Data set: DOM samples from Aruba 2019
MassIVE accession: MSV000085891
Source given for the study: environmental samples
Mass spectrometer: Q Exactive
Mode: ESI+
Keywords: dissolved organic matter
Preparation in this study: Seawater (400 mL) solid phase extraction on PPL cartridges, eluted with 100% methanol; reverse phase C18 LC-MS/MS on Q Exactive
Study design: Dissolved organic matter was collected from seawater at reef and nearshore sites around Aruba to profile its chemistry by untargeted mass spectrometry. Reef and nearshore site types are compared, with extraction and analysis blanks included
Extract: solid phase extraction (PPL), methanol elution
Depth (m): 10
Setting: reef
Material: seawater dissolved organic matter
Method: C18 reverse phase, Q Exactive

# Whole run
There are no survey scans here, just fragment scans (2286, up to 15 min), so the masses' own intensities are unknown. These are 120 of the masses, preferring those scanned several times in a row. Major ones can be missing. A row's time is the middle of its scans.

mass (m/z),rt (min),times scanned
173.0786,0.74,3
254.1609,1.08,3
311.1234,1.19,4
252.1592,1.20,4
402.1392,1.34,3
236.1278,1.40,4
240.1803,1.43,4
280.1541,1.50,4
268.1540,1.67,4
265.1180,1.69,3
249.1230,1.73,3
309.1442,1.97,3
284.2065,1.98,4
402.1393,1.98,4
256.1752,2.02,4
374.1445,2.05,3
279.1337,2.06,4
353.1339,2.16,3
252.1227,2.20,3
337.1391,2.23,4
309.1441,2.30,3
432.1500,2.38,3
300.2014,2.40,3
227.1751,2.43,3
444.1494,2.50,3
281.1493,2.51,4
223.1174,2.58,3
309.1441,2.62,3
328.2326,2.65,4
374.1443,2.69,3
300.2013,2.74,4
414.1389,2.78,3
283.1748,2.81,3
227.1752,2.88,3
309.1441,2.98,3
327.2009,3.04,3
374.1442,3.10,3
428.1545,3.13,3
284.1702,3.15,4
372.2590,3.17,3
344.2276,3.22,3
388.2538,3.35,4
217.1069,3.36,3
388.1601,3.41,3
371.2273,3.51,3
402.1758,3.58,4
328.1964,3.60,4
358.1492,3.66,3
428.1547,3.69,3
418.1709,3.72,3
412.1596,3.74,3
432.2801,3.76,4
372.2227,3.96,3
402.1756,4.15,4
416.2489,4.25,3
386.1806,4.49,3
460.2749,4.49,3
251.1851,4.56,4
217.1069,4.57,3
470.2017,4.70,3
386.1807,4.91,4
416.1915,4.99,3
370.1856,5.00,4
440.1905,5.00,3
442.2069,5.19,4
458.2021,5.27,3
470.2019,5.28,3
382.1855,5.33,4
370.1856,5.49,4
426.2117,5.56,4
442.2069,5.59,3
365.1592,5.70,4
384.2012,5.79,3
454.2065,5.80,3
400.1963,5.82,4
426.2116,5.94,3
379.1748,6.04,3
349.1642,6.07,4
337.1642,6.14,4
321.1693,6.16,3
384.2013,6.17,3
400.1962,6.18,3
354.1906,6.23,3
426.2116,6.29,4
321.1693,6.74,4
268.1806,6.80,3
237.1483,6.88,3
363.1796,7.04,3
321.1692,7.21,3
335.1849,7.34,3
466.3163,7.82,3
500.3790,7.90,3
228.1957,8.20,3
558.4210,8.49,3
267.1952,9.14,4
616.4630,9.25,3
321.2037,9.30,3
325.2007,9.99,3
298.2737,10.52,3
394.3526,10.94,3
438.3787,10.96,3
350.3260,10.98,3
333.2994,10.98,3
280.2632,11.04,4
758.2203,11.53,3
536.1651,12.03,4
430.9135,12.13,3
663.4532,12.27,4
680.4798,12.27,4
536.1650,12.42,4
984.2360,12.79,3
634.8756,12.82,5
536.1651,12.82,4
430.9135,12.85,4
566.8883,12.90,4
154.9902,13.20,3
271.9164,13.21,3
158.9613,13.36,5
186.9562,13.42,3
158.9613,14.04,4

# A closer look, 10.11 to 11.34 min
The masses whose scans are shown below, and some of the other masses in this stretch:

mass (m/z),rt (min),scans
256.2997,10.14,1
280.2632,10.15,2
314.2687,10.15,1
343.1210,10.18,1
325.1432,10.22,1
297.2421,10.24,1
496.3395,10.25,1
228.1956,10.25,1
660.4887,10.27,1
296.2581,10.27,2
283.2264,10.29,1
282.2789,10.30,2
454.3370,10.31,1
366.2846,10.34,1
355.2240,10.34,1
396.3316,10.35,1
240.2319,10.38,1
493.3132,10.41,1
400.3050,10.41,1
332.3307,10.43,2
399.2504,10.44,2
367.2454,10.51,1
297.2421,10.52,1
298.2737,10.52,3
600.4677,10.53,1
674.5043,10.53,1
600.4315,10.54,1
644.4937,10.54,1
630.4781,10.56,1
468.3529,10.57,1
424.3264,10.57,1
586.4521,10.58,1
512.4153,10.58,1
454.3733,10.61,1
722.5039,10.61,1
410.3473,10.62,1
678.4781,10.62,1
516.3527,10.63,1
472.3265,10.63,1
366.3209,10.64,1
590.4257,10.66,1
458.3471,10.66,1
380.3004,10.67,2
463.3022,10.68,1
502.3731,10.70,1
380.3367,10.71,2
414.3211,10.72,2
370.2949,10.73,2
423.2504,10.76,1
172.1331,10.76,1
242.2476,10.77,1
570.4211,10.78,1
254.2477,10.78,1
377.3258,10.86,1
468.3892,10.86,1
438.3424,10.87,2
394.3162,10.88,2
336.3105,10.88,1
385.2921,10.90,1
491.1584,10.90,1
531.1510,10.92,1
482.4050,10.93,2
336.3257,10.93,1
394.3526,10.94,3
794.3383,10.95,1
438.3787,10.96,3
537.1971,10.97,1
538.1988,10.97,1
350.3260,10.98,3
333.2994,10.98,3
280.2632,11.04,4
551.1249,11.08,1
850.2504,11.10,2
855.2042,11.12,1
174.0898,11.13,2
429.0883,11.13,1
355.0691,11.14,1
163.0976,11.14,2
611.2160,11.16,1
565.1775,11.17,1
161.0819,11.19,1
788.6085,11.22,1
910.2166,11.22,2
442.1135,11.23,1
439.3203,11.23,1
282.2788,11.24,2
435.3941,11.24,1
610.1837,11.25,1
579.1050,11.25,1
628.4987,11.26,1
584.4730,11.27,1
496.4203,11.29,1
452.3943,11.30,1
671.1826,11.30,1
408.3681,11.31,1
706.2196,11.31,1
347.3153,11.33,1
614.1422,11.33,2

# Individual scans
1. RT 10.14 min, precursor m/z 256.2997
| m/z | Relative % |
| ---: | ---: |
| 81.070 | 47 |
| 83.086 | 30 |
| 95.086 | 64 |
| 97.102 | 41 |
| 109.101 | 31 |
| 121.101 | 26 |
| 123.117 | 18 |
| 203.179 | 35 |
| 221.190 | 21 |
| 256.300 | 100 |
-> Tentative composition C17H38N+. This spectrum alone may not be enough to confirm it.

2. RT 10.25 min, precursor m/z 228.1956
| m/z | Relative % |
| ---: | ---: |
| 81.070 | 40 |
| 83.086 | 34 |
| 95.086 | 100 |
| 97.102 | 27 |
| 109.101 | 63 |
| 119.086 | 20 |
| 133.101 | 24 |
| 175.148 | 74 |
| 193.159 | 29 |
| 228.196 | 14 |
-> The ion is C13H26NO2+.
Assigned peaks:
81.070 C6H9+
83.086 C6H11+
95.086 C7H11+
97.102 C7H13+
109.101 C8H13+
119.086 C9H11+
133.101 C10H13+
175.148 C13H19+ (2 H2O + NH3 lost)
193.159 C13H21O+ (H2O + NH3 lost)
228.196 C13H26NO2+ precursor

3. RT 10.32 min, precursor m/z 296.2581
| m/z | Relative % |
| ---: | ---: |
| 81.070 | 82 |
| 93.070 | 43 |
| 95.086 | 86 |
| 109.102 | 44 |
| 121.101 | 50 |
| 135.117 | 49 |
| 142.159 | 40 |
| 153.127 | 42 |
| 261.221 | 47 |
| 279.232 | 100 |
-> The ion is C18H34NO2+.
Assigned peaks:
81.070 C6H9+
93.070 C7H9+
95.086 C7H11+
109.102 C8H13+
121.101 C9H13+
135.117 C10H15+
142.159 C9H20N+
153.127 C10H17O+
261.221 C18H29O+ (H2O + NH3 lost)
279.232 C18H31O2+ (NH3 lost)

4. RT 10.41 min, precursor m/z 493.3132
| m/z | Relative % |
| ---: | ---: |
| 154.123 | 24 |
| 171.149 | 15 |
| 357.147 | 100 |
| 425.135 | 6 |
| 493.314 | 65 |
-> The ion is C26H46NaO7+. Another ion of the same compound would help confirm this. Some main peaks are unassigned, so the spectrum may be mixed.

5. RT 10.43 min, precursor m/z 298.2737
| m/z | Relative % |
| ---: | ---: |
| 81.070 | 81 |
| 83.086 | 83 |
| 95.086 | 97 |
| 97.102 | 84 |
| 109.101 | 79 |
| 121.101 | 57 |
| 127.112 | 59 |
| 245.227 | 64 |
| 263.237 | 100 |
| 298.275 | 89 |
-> The ion is C18H36NO2+.
Assigned peaks:
81.070 C6H9+
83.086 C6H11+
95.086 C7H11+
97.102 C7H13+
109.101 C8H13+
121.101 C9H13+
127.112 C8H15O+
245.227 C18H29+ (2 H2O + NH3 lost)
263.237 C18H31O+ (H2O + NH3 lost)
298.275 C18H36NO2+ precursor

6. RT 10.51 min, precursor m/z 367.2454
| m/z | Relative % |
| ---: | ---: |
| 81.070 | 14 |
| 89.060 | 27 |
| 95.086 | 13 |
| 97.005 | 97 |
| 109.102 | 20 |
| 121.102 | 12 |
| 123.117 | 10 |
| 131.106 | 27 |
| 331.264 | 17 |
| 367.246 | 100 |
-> By mass alone: 123.117 C9H15+, 121.102 C9H13+, 109.102 C8H13+, 95.086 C7H11+, 89.060 C4H9O2+, 81.070 C6H9+. Commonly read as 89.060 (polyethylene glycol unit), though other structures fit. Formula candidates: C19H36NaO5+ 0.09.

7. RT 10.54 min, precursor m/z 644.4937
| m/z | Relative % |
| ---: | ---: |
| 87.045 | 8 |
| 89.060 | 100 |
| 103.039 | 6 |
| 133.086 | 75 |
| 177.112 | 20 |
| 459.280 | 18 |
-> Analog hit: Polidocanol | CCCCCCCCCCCCOCCOCCOCCOCCOCCOCCOCCOCCOCCO | [M+NH4]+ | delta +44.0262 | +C2H4O. Formula C32H66O11, [M+NH4]+. The scaffold is a hypothesis.
Assigned peaks:
87.045 C4H7O2+
89.060 C4H9O2+
133.086 C6H13O3+
177.112 C8H17O4+
459.280 C20H43O11+

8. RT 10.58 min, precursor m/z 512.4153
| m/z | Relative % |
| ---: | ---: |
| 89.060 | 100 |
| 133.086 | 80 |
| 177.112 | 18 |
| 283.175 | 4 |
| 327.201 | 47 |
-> Likely formula C26H54O8 ([M+NH4]+, ion C26H58NO8+).
Assigned peaks:
89.060 C4H9O2+
133.086 C6H13O3+
177.112 C8H17O4+
283.175 C12H27O7+
327.201 C14H31O8+

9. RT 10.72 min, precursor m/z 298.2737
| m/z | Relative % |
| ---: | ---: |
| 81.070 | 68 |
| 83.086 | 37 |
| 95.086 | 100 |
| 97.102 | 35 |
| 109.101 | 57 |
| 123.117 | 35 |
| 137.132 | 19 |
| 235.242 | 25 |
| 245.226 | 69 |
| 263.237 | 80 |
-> The ion is C18H36NO2+.
Assigned peaks:
81.070 C6H9+
83.086 C6H11+
95.086 C7H11+
97.102 C7H13+
109.101 C8H13+
123.117 C9H15+
137.132 C10H17+
235.242 C17H31+ (CH5NO2 lost)
245.226 C18H29+ (2 H2O + NH3 lost)
263.237 C18H31O+ (H2O + NH3 lost)

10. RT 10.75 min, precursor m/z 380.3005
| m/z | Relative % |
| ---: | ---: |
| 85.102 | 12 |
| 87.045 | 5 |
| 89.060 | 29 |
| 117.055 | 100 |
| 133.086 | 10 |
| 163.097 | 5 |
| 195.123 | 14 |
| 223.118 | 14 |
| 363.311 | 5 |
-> Likely formula C19H38O6 ([M+NH4]+, ion C19H42NO6+).
Assigned peaks:
85.102 C6H13+
87.045 C4H7O2+
89.060 C4H9O2+
117.055 C5H9O3+
133.086 C6H13O3+
163.097 C7H15O4+
195.123 C8H19O5+
223.118 C9H19O6+
Possible structures for C19H38O6 [M+NH4]+ (probability):
methyl 2-[2-[2-(2-decoxyethoxy)ethoxy]ethoxy]acetate, CCCCCCCCCCOCCOCCOCCOCC(=O)OC (46%)
none of these (54%)

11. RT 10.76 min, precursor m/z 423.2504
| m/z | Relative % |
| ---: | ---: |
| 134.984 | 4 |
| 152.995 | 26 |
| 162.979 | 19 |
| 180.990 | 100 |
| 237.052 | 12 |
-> [M+H]+ of C20H39O7P; best candidate, uncertain: dibutyl 2-dibutoxyphosphorylbutanedioate, CCCCOC(=O)CC(C(=O)OCCCC)P(=O)(OCCCC)OCCCC. Likely class: Organic phosphonic acids and derivatives.
Assigned peaks:
134.984 C3H4O4P+
152.995 C3H6O5P+
162.979 C4H4O5P+
180.990 C4H6O6P+
237.052 C8H14O6P+
Possible structures for C20H39O7P [M+H]+ (probability):
dibutyl 2-dibutoxyphosphorylbutanedioate, CCCCOC(=O)CC(C(=O)OCCCC)P(=O)(OCCCC)OCCCC (63%)
none of these (37%)

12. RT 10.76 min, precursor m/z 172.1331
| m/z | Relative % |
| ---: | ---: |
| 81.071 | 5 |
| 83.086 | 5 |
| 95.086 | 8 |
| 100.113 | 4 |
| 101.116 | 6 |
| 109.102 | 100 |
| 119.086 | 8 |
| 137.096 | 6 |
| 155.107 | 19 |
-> Likely formula C9H14O2 ([M+NH4]+, ion C9H18NO2+).
Assigned peaks:
81.071 C6H9+ (C3H9NO2 lost)
83.086 C6H11+ (C3H7NO2 lost)
95.086 C7H11+ (C2H7NO2 lost)
109.102 C8H13+ (CH5NO2 lost)
119.086 C9H11+ (2 H2O + NH3 lost)
137.096 C9H13O+ (H2O + NH3 lost)
155.107 C9H15O2+ (NH3 lost)

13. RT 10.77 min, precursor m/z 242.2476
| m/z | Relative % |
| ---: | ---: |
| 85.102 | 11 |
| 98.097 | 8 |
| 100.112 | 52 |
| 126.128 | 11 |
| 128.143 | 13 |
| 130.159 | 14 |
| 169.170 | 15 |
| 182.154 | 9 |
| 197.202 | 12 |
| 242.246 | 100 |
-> Formula candidates: C15H32NO+ 0.81. The first would be C15H31NO as [M+H]+. If C15H32NO+: fragments: 130.159 C8H20N+, 128.143 C8H18N+, 126.128 C8H16N+, 100.112 C6H14N+, 98.097 C6H12N+, 85.102 C6H13+.

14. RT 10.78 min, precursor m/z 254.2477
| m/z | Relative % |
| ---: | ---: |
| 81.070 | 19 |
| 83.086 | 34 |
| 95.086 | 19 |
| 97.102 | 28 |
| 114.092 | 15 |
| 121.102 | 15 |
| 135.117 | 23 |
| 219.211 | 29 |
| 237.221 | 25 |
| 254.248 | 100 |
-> Likely formula C16H31NO ([M+H]+, ion C16H32NO+). Likely class: Fatty Acyls.
Assigned peaks:
81.070 C6H9+
83.086 C6H11+
95.086 C7H11+
97.102 C7H13+
114.092 C6H12NO+
121.102 C9H13+
135.117 C10H15+
219.211 C16H27+ (H2O + NH3 lost)
237.221 C16H29O+ (NH3 lost)
254.248 C16H32NO+ precursor

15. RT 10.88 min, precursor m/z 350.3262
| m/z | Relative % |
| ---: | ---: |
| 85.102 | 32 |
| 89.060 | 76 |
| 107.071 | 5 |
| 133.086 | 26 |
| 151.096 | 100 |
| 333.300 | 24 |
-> [M+NH4]+ of C19H40O4; a weak lead is 2-[2-(2-tridecoxyethoxy)ethoxy]ethanol, CCCCCCCCCCCCCOCCOCCOCCO or something close to it.
Assigned peaks:
85.102 C6H13+
107.071 C4H11O3+
151.096 C6H15O4+
333.300 C19H41O4+ (NH3 lost)

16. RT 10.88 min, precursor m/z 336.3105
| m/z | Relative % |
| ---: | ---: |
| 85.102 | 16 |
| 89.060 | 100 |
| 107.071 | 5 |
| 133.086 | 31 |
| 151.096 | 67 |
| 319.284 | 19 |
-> Likely Triethylene Glycol Monododecyl Ether, CCCCCCCCCCCCOCCOCCOCCO or a close isomer (C18H38O4, [M+NH4]+).
Assigned peaks:
85.102 C6H13+
107.071 C4H11O3+
151.096 C6H15O4+
319.284 C18H39O4+ (NH3 lost)

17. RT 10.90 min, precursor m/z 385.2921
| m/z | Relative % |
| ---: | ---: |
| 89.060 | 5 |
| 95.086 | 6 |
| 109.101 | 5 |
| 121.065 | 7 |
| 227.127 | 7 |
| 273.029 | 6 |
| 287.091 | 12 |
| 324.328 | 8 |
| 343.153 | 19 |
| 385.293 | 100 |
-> The ion is C20H42NaO5+. Another ion of the same compound would help confirm this.

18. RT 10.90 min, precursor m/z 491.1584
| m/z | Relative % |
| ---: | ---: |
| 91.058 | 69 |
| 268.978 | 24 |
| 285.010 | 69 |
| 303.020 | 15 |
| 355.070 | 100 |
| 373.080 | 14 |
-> Likely siloxane background ion.

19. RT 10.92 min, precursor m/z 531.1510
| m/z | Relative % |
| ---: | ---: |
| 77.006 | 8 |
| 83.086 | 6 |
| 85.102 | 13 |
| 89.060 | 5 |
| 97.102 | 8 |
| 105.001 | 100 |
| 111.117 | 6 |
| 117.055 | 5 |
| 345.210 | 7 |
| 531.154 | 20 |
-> By mass alone: 117.055 C5H9O3+, 111.117 C8H15+, 97.102 C7H13+, 83.086 C6H11+.

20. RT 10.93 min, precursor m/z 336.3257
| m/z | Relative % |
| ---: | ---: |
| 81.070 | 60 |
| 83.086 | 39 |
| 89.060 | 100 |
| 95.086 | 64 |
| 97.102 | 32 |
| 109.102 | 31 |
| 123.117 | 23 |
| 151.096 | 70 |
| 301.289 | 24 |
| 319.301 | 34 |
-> Tentative composition C22H42NO+.
Assigned peaks:
81.070 C6H9+
83.086 C6H11+
95.086 C7H11+
97.102 C7H13+
109.102 C8H13+
123.117 C9H15+
301.289 C22H37+ (H2O + NH3 lost)
319.301 C22H39O+ (NH3 lost)

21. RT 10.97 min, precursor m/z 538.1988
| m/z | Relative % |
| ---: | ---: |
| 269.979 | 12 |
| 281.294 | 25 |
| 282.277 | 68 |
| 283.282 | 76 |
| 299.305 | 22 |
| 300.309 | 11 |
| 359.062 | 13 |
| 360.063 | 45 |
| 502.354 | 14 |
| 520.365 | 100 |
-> Not annotated.

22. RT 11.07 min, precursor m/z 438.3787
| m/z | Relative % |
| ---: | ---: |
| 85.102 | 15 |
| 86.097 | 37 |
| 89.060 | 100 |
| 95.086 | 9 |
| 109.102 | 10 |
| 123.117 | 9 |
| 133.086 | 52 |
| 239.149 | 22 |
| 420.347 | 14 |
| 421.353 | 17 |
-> Tentative composition C23H52NO6+.
Assigned peaks:
85.102 C6H13+
95.086 C7H11+
109.102 C8H13+
123.117 C9H15+
239.149 C10H23O6+
421.353 C23H49O6+ (NH3 lost)

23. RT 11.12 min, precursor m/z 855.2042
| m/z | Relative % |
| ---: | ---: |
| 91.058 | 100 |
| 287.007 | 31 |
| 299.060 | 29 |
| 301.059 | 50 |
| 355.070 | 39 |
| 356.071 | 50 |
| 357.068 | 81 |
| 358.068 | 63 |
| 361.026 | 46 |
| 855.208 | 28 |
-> Not annotated.

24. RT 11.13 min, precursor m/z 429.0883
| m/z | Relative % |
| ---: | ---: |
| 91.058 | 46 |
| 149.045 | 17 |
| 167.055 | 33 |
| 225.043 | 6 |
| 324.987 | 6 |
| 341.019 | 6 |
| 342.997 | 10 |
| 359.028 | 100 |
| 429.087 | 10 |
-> Likely siloxane background ion.

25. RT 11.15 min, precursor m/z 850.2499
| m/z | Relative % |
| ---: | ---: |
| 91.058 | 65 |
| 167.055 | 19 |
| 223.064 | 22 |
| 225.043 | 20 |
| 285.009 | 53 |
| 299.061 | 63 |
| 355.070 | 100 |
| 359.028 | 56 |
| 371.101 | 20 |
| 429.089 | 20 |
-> Likely siloxane background ion.

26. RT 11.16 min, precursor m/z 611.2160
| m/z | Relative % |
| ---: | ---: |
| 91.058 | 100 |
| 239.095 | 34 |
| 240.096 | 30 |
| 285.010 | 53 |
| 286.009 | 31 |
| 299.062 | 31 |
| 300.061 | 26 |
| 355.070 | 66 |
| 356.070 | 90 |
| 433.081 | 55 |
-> Likely siloxane background ion.

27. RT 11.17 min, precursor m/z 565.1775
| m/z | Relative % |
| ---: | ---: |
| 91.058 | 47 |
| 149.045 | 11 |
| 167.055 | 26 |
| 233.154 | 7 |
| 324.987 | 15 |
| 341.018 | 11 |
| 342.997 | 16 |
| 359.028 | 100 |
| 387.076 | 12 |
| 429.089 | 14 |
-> Likely siloxane background ion.

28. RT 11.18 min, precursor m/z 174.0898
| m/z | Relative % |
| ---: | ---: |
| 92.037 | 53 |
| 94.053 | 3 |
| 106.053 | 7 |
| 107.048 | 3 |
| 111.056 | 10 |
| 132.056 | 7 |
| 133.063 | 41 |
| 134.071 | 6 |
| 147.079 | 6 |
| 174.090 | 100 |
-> Precursor loses HCN to 147.079. By mass alone: 134.071 C7H8N3+, 132.056 C7H6N3+.

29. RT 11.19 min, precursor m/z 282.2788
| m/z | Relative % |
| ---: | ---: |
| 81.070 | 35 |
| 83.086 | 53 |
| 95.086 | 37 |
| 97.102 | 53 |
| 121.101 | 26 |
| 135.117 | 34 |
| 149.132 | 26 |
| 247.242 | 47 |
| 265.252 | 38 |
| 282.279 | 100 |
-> A weak lead: FA 18:1 amide, C18H35NO, [M+H]+.
Assigned peaks:
81.070 C6H9+
83.086 C6H11+
95.086 C7H11+
97.102 C7H13+
121.101 C9H13+
135.117 C10H15+
149.132 C11H17+
247.242 C18H31+ (H2O + NH3 lost)
265.252 C18H33O+ (NH3 lost)
282.279 C18H36NO+ precursor

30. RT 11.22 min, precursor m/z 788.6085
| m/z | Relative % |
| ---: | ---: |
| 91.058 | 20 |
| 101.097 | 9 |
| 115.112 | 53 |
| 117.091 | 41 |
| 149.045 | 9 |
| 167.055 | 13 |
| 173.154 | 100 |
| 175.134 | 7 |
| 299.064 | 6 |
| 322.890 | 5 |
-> Tentative composition C40H86NO13+.
Assigned peaks:
101.097 C6H13O+
115.112 C7H15O+
117.091 C6H13O2+
149.045 C5H9O5+
167.055 C5H11O6+
173.154 C10H21O2+
175.134 C9H19O3+

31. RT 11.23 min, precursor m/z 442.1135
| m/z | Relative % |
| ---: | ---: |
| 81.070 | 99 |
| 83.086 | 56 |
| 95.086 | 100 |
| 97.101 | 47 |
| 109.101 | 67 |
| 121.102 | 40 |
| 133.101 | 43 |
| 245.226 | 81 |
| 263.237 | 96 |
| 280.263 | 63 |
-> By mass alone: 133.101 C10H13+, 121.102 C9H13+, 109.101 C8H13+, 97.101 C7H13+, 95.086 C7H11+, 83.086 C6H11+, 81.070 C6H9+.

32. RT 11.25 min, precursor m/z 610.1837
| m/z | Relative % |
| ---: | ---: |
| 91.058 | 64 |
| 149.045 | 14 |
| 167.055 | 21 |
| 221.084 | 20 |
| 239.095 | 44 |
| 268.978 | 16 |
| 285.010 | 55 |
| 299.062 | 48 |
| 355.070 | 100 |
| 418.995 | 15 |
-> Likely siloxane background ion.

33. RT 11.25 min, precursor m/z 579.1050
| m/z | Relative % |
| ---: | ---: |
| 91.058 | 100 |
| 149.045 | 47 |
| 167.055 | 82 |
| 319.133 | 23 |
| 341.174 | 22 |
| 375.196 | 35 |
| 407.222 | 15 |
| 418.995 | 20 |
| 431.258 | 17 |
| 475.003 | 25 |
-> Likely siloxane background ion. A better scan would help confirm this.

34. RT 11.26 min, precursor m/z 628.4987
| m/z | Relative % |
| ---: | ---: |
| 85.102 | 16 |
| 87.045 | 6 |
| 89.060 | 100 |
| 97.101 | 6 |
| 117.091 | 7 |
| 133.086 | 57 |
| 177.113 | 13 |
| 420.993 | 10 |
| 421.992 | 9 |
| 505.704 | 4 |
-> [M+NH4]+ of C32H66O10; a weak lead is CCCCCCCCCCCCCCOCCOCCOCCOCCOCCOCCOCCOCCOCCO or something close to it.
Assigned peaks:
85.102 C6H13+
87.045 C4H7O2+
89.060 C4H9O2+
97.101 C7H13+
117.091 C6H13O2+
133.086 C6H13O3+
177.113 C8H17O4+

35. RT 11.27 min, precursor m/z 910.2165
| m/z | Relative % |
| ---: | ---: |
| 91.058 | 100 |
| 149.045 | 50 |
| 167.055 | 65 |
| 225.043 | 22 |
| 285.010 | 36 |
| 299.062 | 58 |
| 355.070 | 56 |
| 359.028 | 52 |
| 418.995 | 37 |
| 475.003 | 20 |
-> Likely siloxane background ion.

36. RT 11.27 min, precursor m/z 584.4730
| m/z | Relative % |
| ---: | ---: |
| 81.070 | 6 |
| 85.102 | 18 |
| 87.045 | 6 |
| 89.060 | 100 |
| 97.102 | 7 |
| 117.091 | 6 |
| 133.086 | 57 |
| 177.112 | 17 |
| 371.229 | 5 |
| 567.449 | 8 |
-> [M+NH4]+ of C30H62O9; a weak lead is CCCCCCCCCCCCCCOCCOCCOCCOCCOCCOCCOCCOCCO or something close to it.
Assigned peaks:
81.070 C6H9+
85.102 C6H13+
87.045 C4H7O2+
89.060 C4H9O2+
97.102 C7H13+
117.091 C6H13O2+
133.086 C6H13O3+
177.112 C8H17O4+
371.229 C16H35O9+

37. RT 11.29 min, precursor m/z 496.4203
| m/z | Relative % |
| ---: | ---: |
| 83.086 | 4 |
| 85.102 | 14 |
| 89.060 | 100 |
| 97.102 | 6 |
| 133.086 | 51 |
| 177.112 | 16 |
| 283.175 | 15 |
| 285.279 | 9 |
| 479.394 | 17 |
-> [M+NH4]+ of C26H54O7; a weak lead is 3,6,9,12,15,18-Hexaoxadotriacontan-1-ol, CCCCCCCCCCCCCCOCCOCCOCCOCCOCCOCCO or something close to it.
Assigned peaks:
83.086 C6H11+
85.102 C6H13+
97.102 C7H13+
283.175 C12H27O7+
479.394 C26H55O7+ (NH3 lost)

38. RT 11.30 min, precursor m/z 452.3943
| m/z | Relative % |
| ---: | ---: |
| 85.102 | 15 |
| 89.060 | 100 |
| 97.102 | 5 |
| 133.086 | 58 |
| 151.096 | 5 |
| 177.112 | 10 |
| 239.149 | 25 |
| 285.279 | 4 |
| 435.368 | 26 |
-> [M+NH4]+ of C24H50O6; a weak lead is CCCCCCCCCCCCCCOCCOCCOCCOCCOCCO or something close to it.
Assigned peaks:
85.102 C6H13+
97.102 C7H13+
151.096 C6H15O4+
239.149 C10H23O6+
435.368 C24H51O6+ (NH3 lost)

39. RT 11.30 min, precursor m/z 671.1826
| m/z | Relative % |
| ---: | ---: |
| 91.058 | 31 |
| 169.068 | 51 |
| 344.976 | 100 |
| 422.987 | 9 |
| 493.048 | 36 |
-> No confident match or formula.

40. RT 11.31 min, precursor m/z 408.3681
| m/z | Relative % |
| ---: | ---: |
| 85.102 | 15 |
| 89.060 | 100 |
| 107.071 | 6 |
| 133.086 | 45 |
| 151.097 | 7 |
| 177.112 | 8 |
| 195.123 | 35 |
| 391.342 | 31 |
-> [M+NH4]+ of C22H46O5; a weak lead is 2-[2-[2-(2-tetradecoxyethoxy)ethoxy]ethoxy]ethanol, CCCCCCCCCCCCCCOCCOCCOCCOCCO or something close to it.
Assigned peaks:
85.102 C6H13+
107.071 C4H11O3+
151.097 C6H15O4+
195.123 C8H19O5+
391.342 C22H47O5+ (NH3 lost)

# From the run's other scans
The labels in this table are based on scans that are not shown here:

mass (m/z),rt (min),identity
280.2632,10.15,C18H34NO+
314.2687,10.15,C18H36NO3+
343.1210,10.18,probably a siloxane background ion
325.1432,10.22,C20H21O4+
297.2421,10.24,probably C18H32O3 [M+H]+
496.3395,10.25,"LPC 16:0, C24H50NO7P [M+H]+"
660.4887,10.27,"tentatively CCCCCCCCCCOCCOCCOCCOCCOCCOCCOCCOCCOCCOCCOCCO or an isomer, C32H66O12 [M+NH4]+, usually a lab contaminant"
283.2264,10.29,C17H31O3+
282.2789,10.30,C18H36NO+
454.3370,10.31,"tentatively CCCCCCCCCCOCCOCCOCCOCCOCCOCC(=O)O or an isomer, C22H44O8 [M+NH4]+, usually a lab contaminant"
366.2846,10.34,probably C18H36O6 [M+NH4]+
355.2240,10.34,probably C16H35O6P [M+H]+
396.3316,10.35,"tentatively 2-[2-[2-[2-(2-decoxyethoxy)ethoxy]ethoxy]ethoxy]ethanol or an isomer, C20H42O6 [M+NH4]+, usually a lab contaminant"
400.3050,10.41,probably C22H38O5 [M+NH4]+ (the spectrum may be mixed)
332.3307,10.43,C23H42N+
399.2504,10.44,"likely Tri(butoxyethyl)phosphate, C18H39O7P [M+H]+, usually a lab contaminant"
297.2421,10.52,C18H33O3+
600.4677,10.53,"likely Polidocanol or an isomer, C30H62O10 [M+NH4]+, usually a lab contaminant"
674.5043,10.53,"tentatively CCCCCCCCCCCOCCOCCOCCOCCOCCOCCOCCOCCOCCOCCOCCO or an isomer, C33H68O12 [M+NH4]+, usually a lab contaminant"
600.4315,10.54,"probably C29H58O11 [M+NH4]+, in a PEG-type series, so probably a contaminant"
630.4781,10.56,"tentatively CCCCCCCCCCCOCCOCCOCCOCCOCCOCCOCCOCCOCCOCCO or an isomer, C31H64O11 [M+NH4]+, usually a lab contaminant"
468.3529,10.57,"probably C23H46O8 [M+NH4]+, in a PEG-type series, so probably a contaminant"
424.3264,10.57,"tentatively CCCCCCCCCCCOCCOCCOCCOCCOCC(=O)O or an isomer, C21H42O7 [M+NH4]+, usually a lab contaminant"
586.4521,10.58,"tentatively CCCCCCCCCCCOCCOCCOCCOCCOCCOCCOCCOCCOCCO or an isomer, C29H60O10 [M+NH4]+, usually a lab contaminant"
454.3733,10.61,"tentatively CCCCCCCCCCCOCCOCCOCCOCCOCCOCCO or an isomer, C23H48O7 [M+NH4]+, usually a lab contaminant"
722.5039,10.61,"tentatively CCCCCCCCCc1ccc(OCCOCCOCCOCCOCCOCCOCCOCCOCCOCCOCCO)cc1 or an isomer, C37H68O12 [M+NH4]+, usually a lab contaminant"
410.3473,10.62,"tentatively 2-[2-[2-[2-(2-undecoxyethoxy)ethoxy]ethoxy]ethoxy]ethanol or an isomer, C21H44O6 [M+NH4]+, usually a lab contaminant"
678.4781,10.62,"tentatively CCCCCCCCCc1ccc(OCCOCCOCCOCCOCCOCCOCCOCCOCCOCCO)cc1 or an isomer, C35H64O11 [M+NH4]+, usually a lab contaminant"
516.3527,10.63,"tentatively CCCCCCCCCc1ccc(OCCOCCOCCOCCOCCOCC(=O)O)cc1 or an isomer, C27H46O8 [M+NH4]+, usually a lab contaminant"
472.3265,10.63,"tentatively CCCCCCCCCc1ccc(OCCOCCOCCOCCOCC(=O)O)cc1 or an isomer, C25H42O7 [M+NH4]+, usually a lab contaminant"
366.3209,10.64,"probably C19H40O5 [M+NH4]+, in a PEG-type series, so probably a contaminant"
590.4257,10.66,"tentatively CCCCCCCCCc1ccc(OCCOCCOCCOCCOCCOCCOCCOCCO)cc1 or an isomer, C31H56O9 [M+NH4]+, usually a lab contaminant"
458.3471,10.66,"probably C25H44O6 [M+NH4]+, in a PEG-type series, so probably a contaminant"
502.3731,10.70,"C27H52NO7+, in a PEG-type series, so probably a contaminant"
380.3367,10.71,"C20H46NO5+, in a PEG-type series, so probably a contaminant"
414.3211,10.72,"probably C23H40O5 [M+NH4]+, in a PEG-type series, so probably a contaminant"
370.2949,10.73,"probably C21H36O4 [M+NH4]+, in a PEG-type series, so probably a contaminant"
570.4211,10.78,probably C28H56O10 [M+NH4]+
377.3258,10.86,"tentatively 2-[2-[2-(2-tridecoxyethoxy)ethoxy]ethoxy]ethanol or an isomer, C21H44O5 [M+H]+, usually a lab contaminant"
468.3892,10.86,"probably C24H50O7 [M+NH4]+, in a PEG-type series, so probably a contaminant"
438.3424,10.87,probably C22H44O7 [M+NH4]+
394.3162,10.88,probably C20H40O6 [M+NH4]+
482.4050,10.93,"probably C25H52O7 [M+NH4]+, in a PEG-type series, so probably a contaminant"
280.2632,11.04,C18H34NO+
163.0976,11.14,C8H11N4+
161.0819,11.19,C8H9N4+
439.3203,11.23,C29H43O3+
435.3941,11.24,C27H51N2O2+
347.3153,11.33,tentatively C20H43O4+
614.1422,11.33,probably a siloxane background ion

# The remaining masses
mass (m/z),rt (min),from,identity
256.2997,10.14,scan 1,tentatively C17H38N+
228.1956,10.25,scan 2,C13H26NO2+
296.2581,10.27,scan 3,C18H34NO2+
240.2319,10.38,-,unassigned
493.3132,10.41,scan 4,probably C26H46NaO7+ (the spectrum may be mixed)
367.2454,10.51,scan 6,unassigned
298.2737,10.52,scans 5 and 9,C18H36NO2+
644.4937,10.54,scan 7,"probably C32H66O11 [M+NH4]+, in a PEG-type series, so probably a contaminant"
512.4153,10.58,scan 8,"probably C26H54O8 [M+NH4]+, in a PEG-type series, so probably a contaminant"
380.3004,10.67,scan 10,"probably C19H38O6 [M+NH4]+, in a PEG-type series, so probably a contaminant"
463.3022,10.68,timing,"probably [M+Na]+ of the molecule that gives 458.3471 (C25H44O6), in a PEG-type series, so probably a contaminant"
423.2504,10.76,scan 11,"tentatively dibutyl 2-dibutoxyphosphorylbutanedioate, C20H39O7P [M+H]+, usually a lab contaminant"
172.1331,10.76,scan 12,probably C9H14O2 [M+NH4]+
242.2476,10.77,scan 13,unassigned
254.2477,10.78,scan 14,probably C16H31NO [M+H]+
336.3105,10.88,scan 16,"likely Triethylene Glycol Monododecyl Ether or an isomer, C18H38O4 [M+NH4]+, usually a lab contaminant"
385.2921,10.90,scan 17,probably C20H42NaO5+
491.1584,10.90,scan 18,probably a siloxane background ion
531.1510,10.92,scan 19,unassigned
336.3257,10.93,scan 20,tentatively C22H42NO+
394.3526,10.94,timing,"probably [M+NH4]+ of the molecule that gives 377.3258 (C21H44O5), usually a lab contaminant"
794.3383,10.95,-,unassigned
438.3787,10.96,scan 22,"tentatively C23H52NO6+, in a PEG-type series, so probably a contaminant"
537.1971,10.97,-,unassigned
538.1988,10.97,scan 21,unassigned
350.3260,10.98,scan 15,"tentatively 2-[2-(2-tridecoxyethoxy)ethoxy]ethanol or an isomer, C19H40O4 [M+NH4]+, usually a lab contaminant"
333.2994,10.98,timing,"probably [M+H]+ of the molecule that gives 350.3260 (tentatively 2-[2-(2-tridecoxyethoxy)ethoxy]ethanol or an isomer), usually a lab contaminant"
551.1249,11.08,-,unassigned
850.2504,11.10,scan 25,probably a siloxane background ion
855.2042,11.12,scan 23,unassigned
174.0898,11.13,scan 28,unassigned
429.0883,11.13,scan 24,probably a siloxane background ion
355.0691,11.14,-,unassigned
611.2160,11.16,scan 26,probably a siloxane background ion
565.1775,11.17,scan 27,probably a siloxane background ion
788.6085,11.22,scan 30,tentatively C40H86NO13+
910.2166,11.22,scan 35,probably a siloxane background ion
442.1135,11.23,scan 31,unassigned
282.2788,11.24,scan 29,"tentatively FA 18:1 amide, C18H35NO [M+H]+, usually a lab contaminant"
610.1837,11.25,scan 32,probably a siloxane background ion
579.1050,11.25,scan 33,probably a siloxane background ion
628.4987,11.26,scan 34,"tentatively CCCCCCCCCCCCCCOCCOCCOCCOCCOCCOCCOCCOCCOCCO or an isomer, C32H66O10 [M+NH4]+, usually a lab contaminant"
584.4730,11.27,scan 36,"tentatively CCCCCCCCCCCCCCOCCOCCOCCOCCOCCOCCOCCOCCO or an isomer, C30H62O9 [M+NH4]+, usually a lab contaminant"
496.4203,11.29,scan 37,"tentatively 3,6,9,12,15,18-Hexaoxadotriacontan-1-ol or an isomer, C26H54O7 [M+NH4]+, usually a lab contaminant"
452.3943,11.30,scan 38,"tentatively CCCCCCCCCCCCCCOCCOCCOCCOCCOCCO or an isomer, C24H50O6 [M+NH4]+, usually a lab contaminant"
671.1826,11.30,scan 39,unassigned
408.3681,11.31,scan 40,"tentatively 2-[2-[2-(2-tetradecoxyethoxy)ethoxy]ethoxy]ethanol or an isomer, C22H46O5 [M+NH4]+, usually a lab contaminant"
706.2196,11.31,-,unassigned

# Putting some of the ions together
- At 10.66 min, 2 masses probably come from one molecule, C25H44O6, in a PEG-type series, so probably a contaminant: 458.3471 [M+NH4]+ and 463.3022 [M+Na]+.
- At 10.86 min, 2 masses probably come from one molecule, tentatively 2-[2-[2-(2-tridecoxyethoxy)ethoxy]ethoxy]ethanol or an isomer (C21H44O5), usually a lab contaminant: 377.3258 [M+H]+ and 394.3526 [M+NH4]+.
- At 10.98 min, 2 masses probably come from one molecule, tentatively 2-[2-(2-tridecoxyethoxy)ethoxy]ethanol or an isomer (C19H40O4), usually a lab contaminant: 350.3260 [M+NH4]+ and 333.2994 [M+H]+.